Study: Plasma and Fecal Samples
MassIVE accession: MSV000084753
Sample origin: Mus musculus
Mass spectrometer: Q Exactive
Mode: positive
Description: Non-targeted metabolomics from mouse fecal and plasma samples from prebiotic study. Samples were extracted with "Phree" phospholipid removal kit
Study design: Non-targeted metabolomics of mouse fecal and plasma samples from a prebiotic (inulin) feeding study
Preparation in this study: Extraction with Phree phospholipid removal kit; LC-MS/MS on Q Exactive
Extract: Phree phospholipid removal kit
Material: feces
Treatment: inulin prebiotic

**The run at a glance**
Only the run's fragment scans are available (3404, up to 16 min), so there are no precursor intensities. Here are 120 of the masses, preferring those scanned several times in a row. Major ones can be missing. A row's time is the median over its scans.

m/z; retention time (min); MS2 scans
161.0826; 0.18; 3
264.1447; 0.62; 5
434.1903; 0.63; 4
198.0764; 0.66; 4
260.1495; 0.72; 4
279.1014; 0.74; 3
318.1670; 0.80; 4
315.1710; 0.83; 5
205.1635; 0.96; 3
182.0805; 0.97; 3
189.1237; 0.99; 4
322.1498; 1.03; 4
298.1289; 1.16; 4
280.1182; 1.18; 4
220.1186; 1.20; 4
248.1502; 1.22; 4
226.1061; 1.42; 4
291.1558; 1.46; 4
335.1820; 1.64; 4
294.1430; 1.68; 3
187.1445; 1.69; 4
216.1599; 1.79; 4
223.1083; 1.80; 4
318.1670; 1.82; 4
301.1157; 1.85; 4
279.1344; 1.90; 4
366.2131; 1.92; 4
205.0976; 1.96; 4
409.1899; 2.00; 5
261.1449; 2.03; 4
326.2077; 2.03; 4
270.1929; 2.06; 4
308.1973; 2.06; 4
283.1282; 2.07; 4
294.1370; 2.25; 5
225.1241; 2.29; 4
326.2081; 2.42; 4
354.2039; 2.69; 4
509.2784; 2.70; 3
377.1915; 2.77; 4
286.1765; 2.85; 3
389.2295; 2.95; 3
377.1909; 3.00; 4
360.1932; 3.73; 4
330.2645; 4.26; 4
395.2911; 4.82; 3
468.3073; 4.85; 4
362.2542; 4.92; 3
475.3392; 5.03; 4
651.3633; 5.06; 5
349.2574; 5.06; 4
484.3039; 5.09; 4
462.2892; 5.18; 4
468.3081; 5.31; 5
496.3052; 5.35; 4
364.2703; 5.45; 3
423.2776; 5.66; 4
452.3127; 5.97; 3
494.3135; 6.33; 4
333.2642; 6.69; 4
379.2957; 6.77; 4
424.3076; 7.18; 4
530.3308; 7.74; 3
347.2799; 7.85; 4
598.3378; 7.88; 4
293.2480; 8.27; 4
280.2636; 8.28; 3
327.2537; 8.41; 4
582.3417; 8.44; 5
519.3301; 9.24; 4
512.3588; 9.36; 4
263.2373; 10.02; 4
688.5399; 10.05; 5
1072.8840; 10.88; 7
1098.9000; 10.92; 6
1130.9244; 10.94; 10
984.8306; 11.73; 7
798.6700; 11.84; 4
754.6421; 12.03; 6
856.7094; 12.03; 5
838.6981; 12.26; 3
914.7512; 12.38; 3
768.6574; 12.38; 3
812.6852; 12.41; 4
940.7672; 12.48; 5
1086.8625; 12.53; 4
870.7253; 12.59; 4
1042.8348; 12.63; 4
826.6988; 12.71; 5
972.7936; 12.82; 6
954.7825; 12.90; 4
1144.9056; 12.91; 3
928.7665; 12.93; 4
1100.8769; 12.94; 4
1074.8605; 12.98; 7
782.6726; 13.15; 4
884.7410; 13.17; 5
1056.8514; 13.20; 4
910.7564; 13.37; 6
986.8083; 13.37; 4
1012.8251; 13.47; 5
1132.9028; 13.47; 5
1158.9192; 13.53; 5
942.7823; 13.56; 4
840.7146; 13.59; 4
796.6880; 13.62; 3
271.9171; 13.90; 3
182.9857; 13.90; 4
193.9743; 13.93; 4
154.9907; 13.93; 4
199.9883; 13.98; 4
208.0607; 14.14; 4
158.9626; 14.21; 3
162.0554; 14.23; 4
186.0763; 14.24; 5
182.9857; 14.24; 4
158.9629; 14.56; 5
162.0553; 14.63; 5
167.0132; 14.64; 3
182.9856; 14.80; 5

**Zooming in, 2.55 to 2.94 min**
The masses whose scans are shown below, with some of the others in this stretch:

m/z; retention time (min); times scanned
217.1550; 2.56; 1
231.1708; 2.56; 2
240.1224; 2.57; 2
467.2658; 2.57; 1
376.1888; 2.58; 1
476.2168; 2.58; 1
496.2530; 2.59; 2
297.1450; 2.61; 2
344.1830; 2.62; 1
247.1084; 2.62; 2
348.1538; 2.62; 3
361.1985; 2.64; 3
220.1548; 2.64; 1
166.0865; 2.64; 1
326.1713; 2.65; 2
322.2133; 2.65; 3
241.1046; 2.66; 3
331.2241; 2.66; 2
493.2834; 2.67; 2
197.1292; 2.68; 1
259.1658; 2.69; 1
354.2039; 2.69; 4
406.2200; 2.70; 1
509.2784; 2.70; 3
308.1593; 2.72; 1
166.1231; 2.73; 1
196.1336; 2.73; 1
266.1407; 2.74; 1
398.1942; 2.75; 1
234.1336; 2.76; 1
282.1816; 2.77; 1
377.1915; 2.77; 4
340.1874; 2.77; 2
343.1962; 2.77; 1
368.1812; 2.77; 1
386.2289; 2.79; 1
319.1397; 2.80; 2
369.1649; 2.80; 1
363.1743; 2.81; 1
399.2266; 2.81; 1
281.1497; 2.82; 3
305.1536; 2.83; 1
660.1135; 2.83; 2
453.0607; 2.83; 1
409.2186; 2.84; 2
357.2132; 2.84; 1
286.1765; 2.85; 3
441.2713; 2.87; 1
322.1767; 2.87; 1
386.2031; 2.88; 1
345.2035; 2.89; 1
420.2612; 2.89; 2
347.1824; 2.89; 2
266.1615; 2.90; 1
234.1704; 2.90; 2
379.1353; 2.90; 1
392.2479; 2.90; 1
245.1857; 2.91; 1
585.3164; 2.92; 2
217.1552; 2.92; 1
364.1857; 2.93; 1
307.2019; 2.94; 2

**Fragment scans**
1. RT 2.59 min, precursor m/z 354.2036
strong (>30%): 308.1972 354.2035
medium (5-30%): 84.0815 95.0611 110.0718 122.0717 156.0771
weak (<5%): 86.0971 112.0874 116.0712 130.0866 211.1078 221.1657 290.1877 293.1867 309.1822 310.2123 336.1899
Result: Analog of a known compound (CCCCCCCCC(=O)NC(Cc1c[nH]cn1)C(=O)O); mass difference +58.0055, +C2H2O2. Likely C17H27N3O5, observed as [M+H]+. The link is tentative.
Peaks:
- 84.0815: C5H10N+
- 86.0971: C5H12N+
- 95.0611: C5H7N2+
- 110.0718: C5H8N3+
- 112.0874: C5H10N3+
- 116.0712: C5H10NO2+
- 130.0866: C6H12NO2+
- 156.0771: C6H10N3O2+ loss of C11H18O3
- 290.1877: C16H24N3O2+ loss of CH2O2 + H2O
- 293.1867: C16H25N2O3+ loss of CH3NO2
- 308.1972: C16H26N3O3+ loss of CH2O2
- 309.1822: C16H25N2O4+ loss of CH3NO
- 310.2123: C16H28N3O3+ loss of CO2
- 354.2035: C17H28N3O5+ (precursor)

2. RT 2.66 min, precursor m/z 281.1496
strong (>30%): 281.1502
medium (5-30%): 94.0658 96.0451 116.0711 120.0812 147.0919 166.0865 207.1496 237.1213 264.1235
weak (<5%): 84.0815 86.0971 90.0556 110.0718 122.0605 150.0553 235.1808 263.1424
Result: Composition C14H21N2O4+; not identified further.
Peaks:
- 84.0815: C5H10N+ loss of C9H11NO4
- 86.0971: C5H12N+ loss of C9H9NO4
- 90.0556: C3H8NO2+ loss of C11H13NO2
- 94.0658: C6H8N+ loss of C8H13NO4
- 96.0451: C5H6NO+ loss of C9H15NO3
- 116.0711: C5H10NO2+ loss of C9H11NO2
- 120.0812: C8H10N+ loss of C6H11NO4
- 122.0605: C7H8NO+ loss of C7H13NO3
- 147.0919: C9H11N2+ loss of C5H10O4
- 150.0553: C8H8NO2+ loss of C6H13NO2
- 166.0865: C9H12NO2+ loss of C5H9NO2
- 207.1496: C12H19N2O+ loss of C2H2O3
- 264.1235: C14H18NO4+ loss of NH3
- 281.1502: C14H21N2O4+ (precursor)
Structure candidates for C14H20N2O4 [M+H]+, most likely first:
- NCCCC(NC(Cc1ccccc1)C(=O)O)C(=O)O 10%
- CCC(C)C(N=Cc1c(CO)cnc(C)c1O)C(=O)O 5%
- something else 85%

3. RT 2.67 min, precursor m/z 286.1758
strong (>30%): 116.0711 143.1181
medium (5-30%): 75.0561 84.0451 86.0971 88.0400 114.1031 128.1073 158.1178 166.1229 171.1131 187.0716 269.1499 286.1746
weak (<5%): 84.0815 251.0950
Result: Likely formula C13H23N3O4 ([M+H]+, ion C13H24N3O4+).
Peaks:
- 75.0561: C2H7N2O+
- 84.0451: C4H6NO+
- 86.0971: C5H12N+
- 88.0400: C3H6NO2+ loss of C10H18N2O2
- 114.1031: C5H12N3+ loss of C8H12O4
- 116.0711: C5H10NO2+ loss of C8H14N2O2
- 128.1073: C7H14NO+ loss of C6H10N2O3
- 143.1181: C7H15N2O+ loss of C6H9NO3
- 158.1178: C8H16NO2+ loss of C5H8N2O2
- 166.1229: C10H16NO+ loss of C3H8N2O3
- 171.1131: C8H15N2O2+ loss of C5H9NO2
- 187.0716: C7H11N2O4+ loss of C6H13N
- 269.1499: C13H21N2O4+ loss of NH3
- 286.1746: C13H24N3O4+ (precursor)

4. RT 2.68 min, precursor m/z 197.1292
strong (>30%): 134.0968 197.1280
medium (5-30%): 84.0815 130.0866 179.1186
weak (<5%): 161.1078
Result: Composition C10H17N2O2+; not identified further. Possibly formed in the source.
Peaks:
- 84.0815: C5H10N+ loss of C5H7NO2
- 130.0866: C6H12NO2+ loss of C4H5N
- 134.0968: C9H12N+ loss of CH5NO2
- 179.1186: C10H15N2O+ loss of H2O
- 197.1280: C10H17N2O2+ (precursor)

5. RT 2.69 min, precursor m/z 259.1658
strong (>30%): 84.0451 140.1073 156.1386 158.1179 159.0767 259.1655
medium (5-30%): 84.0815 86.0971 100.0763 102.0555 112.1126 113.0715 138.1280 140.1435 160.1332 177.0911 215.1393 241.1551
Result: Composition C12H23N2O4+; not identified further. Class: Carboxylic acids and derivatives.
Peaks:
- 84.0451: C4H6NO+ loss of C8H17NO3
- 84.0815: C5H10N+ loss of C7H13NO4
- 86.0971: C5H12N+ loss of C7H11NO4
- 100.0763: C5H10NO+ loss of C7H13NO3
- 102.0555: C4H8NO2+ loss of C8H15NO2
- 112.1126: C7H14N+ loss of C5H9NO4
- 113.0715: C5H9N2O+ loss of C7H14O3
- 138.1280: C9H16N+ loss of C3H7NO4
- 140.1073: C8H14NO+ loss of C4H9NO3
- 140.1435: C9H18N+ loss of C3H5NO4
- 156.1386: C9H18NO+ loss of C3H5NO3
- 158.1179: C8H16NO2+ loss of C4H7NO2
- 159.0767: C6H11N2O3+ loss of C6H12O
- 160.1332: C8H18NO2+ loss of C4H5NO2
- 177.0911: C11H13O2+
- 215.1393: C10H19N2O3+ loss of C2H4O
- 241.1551: C12H21N2O3+ loss of H2O
- 259.1655: C12H23N2O4+ (precursor)

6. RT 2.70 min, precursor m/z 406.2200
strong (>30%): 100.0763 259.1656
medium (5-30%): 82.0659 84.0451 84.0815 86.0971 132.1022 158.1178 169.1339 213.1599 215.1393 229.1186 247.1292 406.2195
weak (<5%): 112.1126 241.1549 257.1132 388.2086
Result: Likely formula C17H31N3O8 ([M+H]+, ion C17H32N3O8+).
Peaks:
- 82.0659: C5H8N+
- 84.0451: C4H6NO+
- 84.0815: C5H10N+
- 86.0971: C5H12N+
- 100.0763: C5H10NO+
- 132.1022: C6H14NO2+
- 158.1178: C8H16NO2+
- 169.1339: C9H17N2O+
- 213.1599: C11H21N2O2+ loss of C6H11NO6
- 215.1393: C10H19N2O3+ loss of C7H13NO5
- 229.1186: C10H17N2O4+ loss of C7H15NO4
- 241.1549: C12H21N2O3+ loss of C5H11NO5
- 247.1292: C10H19N2O5+ loss of C7H13NO3
- 257.1132: C11H17N2O5+ loss of C6H15NO3
- 259.1656: C12H23N2O4+ loss of C5H9NO4
- 406.2195: C17H32N3O8+ (precursor)

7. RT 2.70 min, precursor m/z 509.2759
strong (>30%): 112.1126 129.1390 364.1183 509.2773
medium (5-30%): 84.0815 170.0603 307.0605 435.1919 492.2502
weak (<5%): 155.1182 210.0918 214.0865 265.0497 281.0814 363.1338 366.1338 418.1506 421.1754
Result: Likely formula C28H36N4O5 ([M+H]+, ion C28H37N4O5+).
Peaks:
- 84.0815: C5H10N+
- 112.1126: C7H14N+
- 129.1390: C7H17N2+
- 155.1182: C8H15N2O+
- 170.0603: C11H8NO+
- 210.0918: C14H12NO+
- 214.0865: C13H12NO2+
- 265.0497: C16H9O4+
- 281.0814: C17H13O4+
- 307.0605: C18H11O5+
- 363.1338: C21H19N2O4+ loss of C7H18N2O
- 364.1183: C21H18NO5+ loss of C7H19N3
- 366.1338: C21H20NO5+ loss of C7H17N3
- 421.1754: C24H25N2O5+ loss of C4H12N2
- 435.1919: C25H27N2O5+ loss of C3H10N2
- 492.2502: C28H34N3O5+ loss of NH3
- 509.2773: C28H37N4O5+ (precursor)

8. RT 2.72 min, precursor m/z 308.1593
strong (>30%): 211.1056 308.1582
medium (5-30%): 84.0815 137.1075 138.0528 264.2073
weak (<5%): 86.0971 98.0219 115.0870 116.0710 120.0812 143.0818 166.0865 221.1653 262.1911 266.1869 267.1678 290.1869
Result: Likely formula C13H23N3O4 ([M+Na]+, ion C13H23N3NaO4+).
Peaks:
- 84.0815: C5H10N+
- 86.0971: C5H12N+
- 98.0219: C2H5NNaO2+
- 115.0870: C5H11N2O+ loss of C8H12NNaO3
- 116.0710: C5H10NO2+ loss of C8H13N2NaO2
- 120.0812: C8H10N+ loss of C5H13N2NaO4
- 137.1075: C8H13N2+ loss of C5H10NNaO4
- 138.0528: C5H9NNaO2+ loss of C8H14N2O2
- 143.0818: C6H11N2O2+ loss of C7H12NNaO2
- 166.0865: C9H12NO2+ loss of C4H11N2NaO2
- 211.1056: C8H16N2NaO3+ loss of C5H7NO
- 221.1653: C13H21N2O+ loss of H2NNaO3
- 308.1582: C13H23N3NaO4+ (precursor)

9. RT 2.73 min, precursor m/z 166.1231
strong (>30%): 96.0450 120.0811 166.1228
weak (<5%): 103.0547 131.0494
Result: Composition C10H16NO+; not identified further.
Peaks:
- 96.0450: C5H6NO+ loss of C5H10
- 120.0811: C8H10N+ loss of C2H6O
- 166.1228: C10H16NO+ (precursor)

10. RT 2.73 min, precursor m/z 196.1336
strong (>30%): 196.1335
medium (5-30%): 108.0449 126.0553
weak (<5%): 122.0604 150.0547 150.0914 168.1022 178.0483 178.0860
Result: Composition C11H18NO2+; not identified further.
Peaks:
- 108.0449: C6H6NO+ loss of C5H12O
- 122.0604: C7H8NO+ loss of C4H10O
- 126.0553: C6H8NO2+ loss of C5H10
- 150.0914: C9H12NO+ loss of C2H6O
- 196.1335: C11H18NO2+ (precursor)

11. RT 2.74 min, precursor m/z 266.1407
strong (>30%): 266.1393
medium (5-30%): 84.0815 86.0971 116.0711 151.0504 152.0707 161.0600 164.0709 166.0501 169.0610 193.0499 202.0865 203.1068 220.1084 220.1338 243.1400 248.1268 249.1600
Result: Best ion formula, uncertain: C14H20NO4+.
Peaks:
- 84.0815: C5H10N+ loss of C9H10O4
- 86.0971: C5H12N+ loss of C9H8O4
- 116.0711: C5H10NO2+ loss of C9H10O2
- 152.0707: C8H10NO2+ loss of C6H10O2
- 161.0600: C10H9O2+ loss of C4H11NO2
- 164.0709: C9H10NO2+ loss of C5H10O2
- 166.0501: C8H8NO3+ loss of C6H12O
- 193.0499: C10H9O4+ loss of C4H11N
- 202.0865: C12H12NO2+
- 203.1068: C13H15O2+ loss of CH5NO2
- 220.1338: C13H18NO2+ loss of CH2O2
- 266.1393: C14H20NO4+ (precursor)

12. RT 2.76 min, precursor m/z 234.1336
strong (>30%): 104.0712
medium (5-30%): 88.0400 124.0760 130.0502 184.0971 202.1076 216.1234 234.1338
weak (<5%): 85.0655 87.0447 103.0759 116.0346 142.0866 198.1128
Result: Composition C10H20NO5+; not identified further.
Peaks:
- 85.0655: C5H9O+ loss of C5H11NO4
- 88.0400: C3H6NO2+ loss of C7H14O3
- 104.0712: C4H10NO2+ loss of C6H10O3
- 116.0346: C4H6NO3+ loss of C6H14O2
- 124.0760: C7H10NO+
- 130.0502: C5H8NO3+ loss of C5H12O2
- 184.0971: C9H14NO3+
- 198.1128: C10H16NO3+ loss of 2 H2O
- 202.1076: C9H16NO4+ loss of CH4O
- 216.1234: C10H18NO4+ loss of H2O
- 234.1338: C10H20NO5+ (precursor)

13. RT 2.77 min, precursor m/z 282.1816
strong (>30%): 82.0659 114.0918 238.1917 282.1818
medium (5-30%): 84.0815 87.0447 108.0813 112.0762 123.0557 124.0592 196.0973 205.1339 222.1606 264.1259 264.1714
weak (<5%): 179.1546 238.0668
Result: Best ion formula, uncertain: C14H24N3O3+. This ion alone may not settle the call.
Peaks:
- 82.0659: C5H8N+
- 84.0815: C5H10N+ loss of C9H14N2O3
- 87.0447: C4H7O2+ loss of C10H17N3O
- 108.0813: C7H10N+ loss of C7H14N2O3
- 112.0762: C6H10NO+ loss of C8H14N2O2
- 114.0918: C6H12NO+ loss of C8H12N2O2
- 123.0557: C6H7N2O+ loss of C8H17NO2
- 196.0973: C10H14NO3+ loss of C4H10N2
- 205.1339: C12H17N2O+ loss of C2H7NO2
- 222.1606: C12H20N3O+ loss of C2H4O2
- 238.1917: C13H24N3O+ loss of CO2
- 264.1714: C14H22N3O2+ loss of H2O
- 282.1818: C14H24N3O3+ (precursor)

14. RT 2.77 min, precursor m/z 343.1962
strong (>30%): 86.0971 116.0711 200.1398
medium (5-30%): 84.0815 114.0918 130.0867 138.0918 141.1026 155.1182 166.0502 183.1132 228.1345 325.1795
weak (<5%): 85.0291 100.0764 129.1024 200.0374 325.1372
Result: Likely formula C15H26N4O5 ([M+H]+, ion C15H27N4O5+).
Peaks:
- 84.0815: C5H10N+
- 86.0971: C5H12N+
- 100.0764: C5H10NO+
- 114.0918: C6H12NO+
- 116.0711: C5H10NO2+
- 130.0867: C6H12NO2+
- 138.0918: C8H12NO+
- 141.1026: C7H13N2O+
- 155.1182: C8H15N2O+ loss of C7H12N2O4
- 166.0502: C8H8NO3+ loss of C7H19N3O2
- 183.1132: C9H15N2O2+ loss of C6H12N2O3
- 200.1398: C9H18N3O2+ loss of C6H9NO3
- 228.1345: C10H18N3O3+ loss of C5H9NO2

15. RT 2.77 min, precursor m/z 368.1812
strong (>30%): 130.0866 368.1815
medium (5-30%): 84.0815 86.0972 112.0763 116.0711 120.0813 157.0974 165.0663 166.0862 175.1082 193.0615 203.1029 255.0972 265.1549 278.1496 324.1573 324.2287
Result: Likely formula C17H25N3O6 ([M+H]+, ion C17H26N3O6+).
Peaks:
- 84.0815: C5H10N+
- 86.0972: C5H12N+
- 112.0763: C6H10NO+
- 116.0711: C5H10NO2+
- 120.0813: C8H10N+
- 130.0866: C6H12NO2+
- 157.0974: C7H13N2O2+
- 165.0663: C8H9N2O2+
- 166.0862: C9H12NO2+
- 175.1082: C7H15N2O3+ loss of C10H11NO3
- 193.0615: C9H9N2O3+ loss of C8H17NO3
- 203.1029: C8H15N2O4+ loss of C9H11NO2
- 255.0972: C11H15N2O5+ loss of C6H11NO
- 265.1549: C14H21N2O3+ loss of C3H5NO3
- 278.1496: C14H20N3O3+ loss of C3H6O3
- 324.1573: C15H22N3O5+ loss of C2H4O
- 368.1815: C17H26N3O6+ (precursor)

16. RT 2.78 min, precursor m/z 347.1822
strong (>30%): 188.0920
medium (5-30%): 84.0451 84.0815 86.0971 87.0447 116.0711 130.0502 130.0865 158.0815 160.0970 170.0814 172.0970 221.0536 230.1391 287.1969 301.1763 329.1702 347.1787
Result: Likely formula C15H26N2O7 ([M+H]+, ion C15H27N2O7+).
Peaks:
- 84.0451: C4H6NO+
- 84.0815: C5H10N+
- 86.0971: C5H12N+
- 87.0447: C4H7O2+
- 116.0711: C5H10NO2+
- 130.0502: C5H8NO3+
- 130.0865: C6H12NO2+
- 158.0815: C7H12NO3+ loss of C8H15NO4
- 160.0970: C7H14NO3+ loss of C8H13NO4
- 170.0814: C8H12NO3+ loss of C7H15NO4
- 172.0970: C8H14NO3+ loss of C7H13NO4
- 188.0920: C8H14NO4+ loss of C7H13NO3
- 230.1391: C11H20NO4+ loss of C4H7NO3
- 301.1763: C14H25N2O5+ loss of CH2O2
- 329.1702: C15H25N2O6+ loss of H2O
- 347.1787: C15H27N2O7+ (precursor)

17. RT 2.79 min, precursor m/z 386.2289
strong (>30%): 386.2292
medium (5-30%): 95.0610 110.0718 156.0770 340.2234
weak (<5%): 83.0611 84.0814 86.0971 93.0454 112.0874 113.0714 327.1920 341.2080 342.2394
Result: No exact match. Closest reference: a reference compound, CCCCCC(C)NC(Cc1cnc[nH]1)C(=O)O ([M+H]+ 254.1863), shifted by +132.0423 (+C5H8O4). Likely C18H31N3O6, observed as [M+H]+.
Peaks:
- 83.0611: C4H7N2+
- 93.0454: C5H5N2+
- 95.0610: C5H7N2+
- 110.0718: C5H8N3+
- 112.0874: C5H10N3+
- 156.0770: C6H10N3O2+
- 340.2234: C17H30N3O4+ loss of CH2O2
- 342.2394: C17H32N3O4+ loss of CO2
- 386.2292: C18H32N3O6+ (precursor)

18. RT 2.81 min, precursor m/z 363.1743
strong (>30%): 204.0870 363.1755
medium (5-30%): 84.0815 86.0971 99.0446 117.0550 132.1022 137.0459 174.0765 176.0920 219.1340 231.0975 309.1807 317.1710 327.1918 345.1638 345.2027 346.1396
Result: Fragments with one fitting formula: 132.1022 C6H14NO2+, 117.0550 C5H9O3+, 99.0446 C5H7O2+, 86.0971 C5H12N+, 84.0815 C5H10N+.

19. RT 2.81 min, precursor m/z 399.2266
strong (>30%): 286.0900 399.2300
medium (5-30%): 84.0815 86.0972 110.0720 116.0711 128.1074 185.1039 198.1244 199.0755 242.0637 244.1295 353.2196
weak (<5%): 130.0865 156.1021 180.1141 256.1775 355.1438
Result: Fragments with one fitting formula: 128.1074 C7H14NO+, 116.0711 C5H10NO2+, 86.0972 C5H12N+, 84.0815 C5H10N+. Commonly read as 86.0972 (leucine or isoleucine immonium), though other structures fit.

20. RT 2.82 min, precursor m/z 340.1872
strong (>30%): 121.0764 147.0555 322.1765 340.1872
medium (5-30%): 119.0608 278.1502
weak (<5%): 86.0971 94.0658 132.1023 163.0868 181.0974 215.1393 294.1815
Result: Likely formula C16H25N3O5 ([M+H]+, ion C16H26N3O5+).
Peaks:
- 86.0971: C5H12N+
- 119.0608: C7H7N2+
- 121.0764: C7H9N2+
- 132.1023: C6H14NO2+
- 147.0555: C8H7N2O+ loss of C8H19NO4
- 278.1502: C14H20N3O3+ loss of C2H6O2
- 322.1765: C16H24N3O4+ loss of H2O
- 340.1872: C16H26N3O5+ (precursor)

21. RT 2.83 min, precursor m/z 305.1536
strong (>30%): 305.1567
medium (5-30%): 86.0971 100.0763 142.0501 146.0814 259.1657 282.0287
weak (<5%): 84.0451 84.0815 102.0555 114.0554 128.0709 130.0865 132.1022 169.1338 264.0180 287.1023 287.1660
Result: Fragments with one fitting formula: 146.0814 C6H12NO3+, 142.0501 C6H8NO3+, 128.0709 C6H10NO2+, 114.0554 C5H8NO2+, 102.0555 C4H8NO2+, 100.0763 C5H10NO+, 86.0971 C5H12N+, 84.0815 C5H10N+, 84.0451 C4H6NO+. Commonly read as 86.0971 (leucine or isoleucine immonium), 84.0815 (lysine or pipecolate immonium), though other structures fit. Ranked ion formulas (unconfirmed): C13H25N2O4S+, score 0.36.

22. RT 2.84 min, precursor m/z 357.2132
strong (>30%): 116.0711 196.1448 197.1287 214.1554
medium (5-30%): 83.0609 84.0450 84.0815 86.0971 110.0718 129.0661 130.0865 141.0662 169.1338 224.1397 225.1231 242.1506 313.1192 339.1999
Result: Likely formula C16H28N4O5 ([M+H]+, ion C16H29N4O5+).
Peaks:
- 83.0609: C4H7N2+
- 84.0450: C4H6NO+
- 84.0815: C5H10N+
- 86.0971: C5H12N+
- 110.0718: C5H8N3+
- 116.0711: C5H10NO2+
- 129.0661: C5H9N2O2+
- 130.0865: C6H12NO2+
- 141.0662: C6H9N2O2+
- 169.1338: C9H17N2O+ loss of C7H12N2O4
- 196.1448: C10H18N3O+ loss of C6H11NO4
- 197.1287: C10H17N2O2+ loss of C6H12N2O3
- 214.1554: C10H20N3O2+ loss of C6H9NO3
- 224.1397: C11H18N3O2+ loss of C5H11NO3
- 225.1231: C11H17N2O3+ loss of C5H12N2O2
- 242.1506: C11H20N3O3+ loss of C5H9NO2
Structure candidates for C16H28N4O5 [M+H]+, most likely first:
- Gln-Leu-Pro, CC(C)CC(NC(=O)C(N)CCC(N)=O)C(=O)N1CCCC1C(=O)O 46%
- Gln-Ile-Pro, CCC(C)C(NC(=O)C(N)CCC(N)=O)C(=O)N1CCCC1C(=O)O 12%
- something else 42%

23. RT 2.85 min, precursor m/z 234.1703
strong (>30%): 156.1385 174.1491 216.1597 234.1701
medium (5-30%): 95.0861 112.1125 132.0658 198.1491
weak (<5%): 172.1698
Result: Likely formula C11H23NO4 ([M+H]+, ion C11H24NO4+).
Peaks:
- 95.0861: C7H11+
- 112.1125: C7H14N+ loss of C4H10O4
- 132.0658: C5H10NO3+ loss of C6H14O
- 156.1385: C9H18NO+ loss of C2H6O3
- 172.1698: C10H22NO+ loss of CH2O3
- 174.1491: C9H20NO2+ loss of C2H4O2
- 198.1491: C11H20NO2+ loss of 2 H2O
- 216.1597: C11H22NO3+ loss of H2O
- 234.1701: C11H24NO4+ (precursor)
Structure candidates for C11H23NO4 [M+H]+, most likely first:
- CCCCCC(O)C(CC(=O)O)NCCO (in silico) 10%
- something else 90%

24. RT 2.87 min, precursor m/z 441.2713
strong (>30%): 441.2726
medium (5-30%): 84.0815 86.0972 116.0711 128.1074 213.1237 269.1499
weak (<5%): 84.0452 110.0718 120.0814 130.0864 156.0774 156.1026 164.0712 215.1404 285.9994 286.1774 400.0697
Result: Best ion formula, uncertain: C21H37N4O6+. This ion alone may not settle the call.
Peaks:
- 84.0452: C4H6NO+
- 84.0815: C5H10N+
- 86.0972: C5H12N+
- 110.0718: C5H8N3+
- 116.0711: C5H10NO2+
- 120.0814: C8H10N+
- 128.1074: C7H14NO+
- 130.0864: C6H12NO2+
- 156.0774: C6H10N3O2+
- 156.1026: C8H14NO2+
- 164.0712: C9H10NO2+
- 213.1237: C10H17N2O3+
- 215.1404: C10H19N2O3+
- 269.1499: C13H21N2O4+ loss of C8H16N2O2
- 286.1774: C13H24N3O4+ loss of C8H13NO2
- 441.2726: C21H37N4O6+ (precursor)

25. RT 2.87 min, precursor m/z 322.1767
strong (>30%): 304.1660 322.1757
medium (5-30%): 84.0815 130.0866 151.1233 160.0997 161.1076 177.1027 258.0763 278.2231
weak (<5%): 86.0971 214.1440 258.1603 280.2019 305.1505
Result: Composition C16H24N3O4+; not identified further.
Peaks:
- 84.0815: C5H10N+
- 130.0866: C6H12NO2+ loss of C10H12N2O2
- 151.1233: C9H15N2+ loss of C7H9NO4
- 160.0997: C10H12N2+•
- 161.1076: C10H13N2+ loss of C6H11NO4
- 177.1027: C10H13N2O+ loss of C6H11NO3
- 214.1440: C11H20NO3+ loss of C5H4N2O
- 258.1603: C15H20N3O+ loss of CH2O2 + H2O
- 304.1660: C16H22N3O3+ loss of H2O
- 305.1505: C16H21N2O4+ loss of NH3
- 322.1757: C16H24N3O4+ (precursor)

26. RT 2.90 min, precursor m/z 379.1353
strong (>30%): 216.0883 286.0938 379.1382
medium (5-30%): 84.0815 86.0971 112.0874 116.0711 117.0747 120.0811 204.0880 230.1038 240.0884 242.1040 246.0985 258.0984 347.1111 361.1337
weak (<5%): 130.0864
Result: Likely formula C15H18N6O6 ([M+H]+, ion C15H19N6O6+).
Peaks:
- 84.0815: C5H10N+
- 86.0971: C5H12N+
- 112.0874: C5H10N3+
- 116.0711: C5H10NO2+
- 120.0811: C8H10N+
- 130.0864: C6H12NO2+
- 286.0938: C13H12N5O3+ loss of C2H7NO3
- 347.1111: C14H15N6O5+ loss of CH4O
- 379.1382: C15H19N6O6+ (precursor)
Structure candidates for C15H18N6O6 [M+H]+, most likely first:
- COC(=O)NC(C(=O)O)C(O)Cc1c(C)nc2n(C)c3nc[nH]c3c(=O)n12 (in silico) 22%
- something else 78%

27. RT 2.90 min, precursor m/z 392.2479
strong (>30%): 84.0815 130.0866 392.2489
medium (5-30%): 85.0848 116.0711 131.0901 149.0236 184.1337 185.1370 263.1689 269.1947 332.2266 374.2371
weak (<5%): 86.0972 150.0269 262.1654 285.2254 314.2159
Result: Losses from the precursor: H2O to 374.2371, C2H4O2 to 332.2266. Fragments with one fitting formula: 130.0866 C6H12NO2+, 116.0711 C5H10NO2+, 86.0972 C5H12N+, 84.0815 C5H10N+. Commonly read as 84.0815 (lysine or pipecolate immonium), though other structures fit.

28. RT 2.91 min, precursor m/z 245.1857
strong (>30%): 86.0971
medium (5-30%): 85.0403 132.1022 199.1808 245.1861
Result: Likely formula C12H24N2O3 ([M+H]+, ion C12H25N2O3+).
Peaks:
- 85.0403: C3H5N2O+ loss of C9H20O2
- 86.0971: C5H12N+ loss of C7H13NO3
- 132.1022: C6H14NO2+ loss of C6H11NO
- 199.1808: C11H23N2O+ loss of CH2O2
- 245.1861: C12H25N2O3+ (precursor)
Structure candidates for C12H24N2O3 [M+H]+, most likely first:
- H-Leu-Ile-OH, CCC(C)C(NC(=O)C(N)CC(C)C)C(=O)O 8%
- Leucylleucine, CC(C)CC(N)C(=O)NC(CC(C)C)C(=O)O 5%
- something else 87%

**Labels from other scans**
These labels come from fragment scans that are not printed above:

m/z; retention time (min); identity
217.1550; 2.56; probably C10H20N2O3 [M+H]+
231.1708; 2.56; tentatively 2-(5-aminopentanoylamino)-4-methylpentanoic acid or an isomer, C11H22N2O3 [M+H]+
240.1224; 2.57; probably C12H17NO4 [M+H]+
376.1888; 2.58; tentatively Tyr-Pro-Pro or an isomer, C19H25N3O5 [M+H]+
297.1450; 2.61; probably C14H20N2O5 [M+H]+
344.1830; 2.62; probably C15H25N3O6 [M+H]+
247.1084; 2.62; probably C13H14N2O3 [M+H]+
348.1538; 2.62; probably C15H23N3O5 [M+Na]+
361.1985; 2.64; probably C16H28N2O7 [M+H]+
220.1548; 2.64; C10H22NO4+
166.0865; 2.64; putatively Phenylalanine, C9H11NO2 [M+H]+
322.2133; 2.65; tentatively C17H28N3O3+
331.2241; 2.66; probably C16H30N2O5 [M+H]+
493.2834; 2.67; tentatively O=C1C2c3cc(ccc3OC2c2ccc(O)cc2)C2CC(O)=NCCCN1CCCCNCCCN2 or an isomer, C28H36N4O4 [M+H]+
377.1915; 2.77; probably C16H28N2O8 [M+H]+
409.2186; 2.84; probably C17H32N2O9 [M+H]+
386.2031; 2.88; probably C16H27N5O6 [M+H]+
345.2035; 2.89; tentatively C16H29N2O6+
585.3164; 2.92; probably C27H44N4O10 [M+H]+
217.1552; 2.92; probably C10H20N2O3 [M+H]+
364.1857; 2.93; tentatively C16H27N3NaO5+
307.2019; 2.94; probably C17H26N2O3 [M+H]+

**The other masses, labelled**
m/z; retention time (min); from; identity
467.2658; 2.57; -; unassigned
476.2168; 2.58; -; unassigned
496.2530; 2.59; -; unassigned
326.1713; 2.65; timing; probably [M+H]+ of the molecule that gives 348.1538 (C15H23N3O5)
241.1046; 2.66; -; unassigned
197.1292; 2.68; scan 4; C10H17N2O2+
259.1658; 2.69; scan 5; C12H23N2O4+
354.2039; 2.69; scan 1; probably C17H27N3O5 [M+H]+
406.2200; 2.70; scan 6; probably C17H31N3O8 [M+H]+
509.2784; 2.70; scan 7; probably C28H36N4O5 [M+H]+
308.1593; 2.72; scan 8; probably C13H23N3O4 [M+Na]+
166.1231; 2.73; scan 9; C10H16NO+
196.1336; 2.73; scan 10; C11H18NO2+
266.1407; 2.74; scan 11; tentatively C14H20NO4+
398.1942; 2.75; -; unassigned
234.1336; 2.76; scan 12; C10H20NO5+
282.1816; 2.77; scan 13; tentatively C14H24N3O3+
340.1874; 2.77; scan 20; probably C16H25N3O5 [M+H]+
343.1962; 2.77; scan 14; probably C15H26N4O5 [M+H]+
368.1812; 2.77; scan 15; probably C17H25N3O6 [M+H]+
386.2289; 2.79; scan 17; probably C18H31N3O6 [M+H]+
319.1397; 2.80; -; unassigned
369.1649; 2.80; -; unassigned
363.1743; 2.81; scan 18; unassigned
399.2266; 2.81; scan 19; unassigned
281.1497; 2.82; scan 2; C14H21N2O4+
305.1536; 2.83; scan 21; unassigned
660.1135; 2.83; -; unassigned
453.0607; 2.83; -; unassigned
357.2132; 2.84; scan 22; probably C16H28N4O5 [M+H]+
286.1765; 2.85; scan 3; probably C13H23N3O4 [M+H]+
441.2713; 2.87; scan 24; tentatively C21H37N4O6+
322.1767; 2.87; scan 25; C16H24N3O4+
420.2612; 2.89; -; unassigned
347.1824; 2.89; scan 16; probably C15H26N2O7 [M+H]+
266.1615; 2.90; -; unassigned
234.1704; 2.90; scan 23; probably C11H23NO4 [M+H]+
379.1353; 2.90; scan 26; probably C15H18N6O6 [M+H]+
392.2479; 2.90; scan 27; unassigned
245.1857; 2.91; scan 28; probably C12H24N2O3 [M+H]+

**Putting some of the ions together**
- At 2.62 min, 2 masses probably come from one molecule, C15H23N3O5: 348.1538 [M+Na]+ and 326.1713 [M+H]+.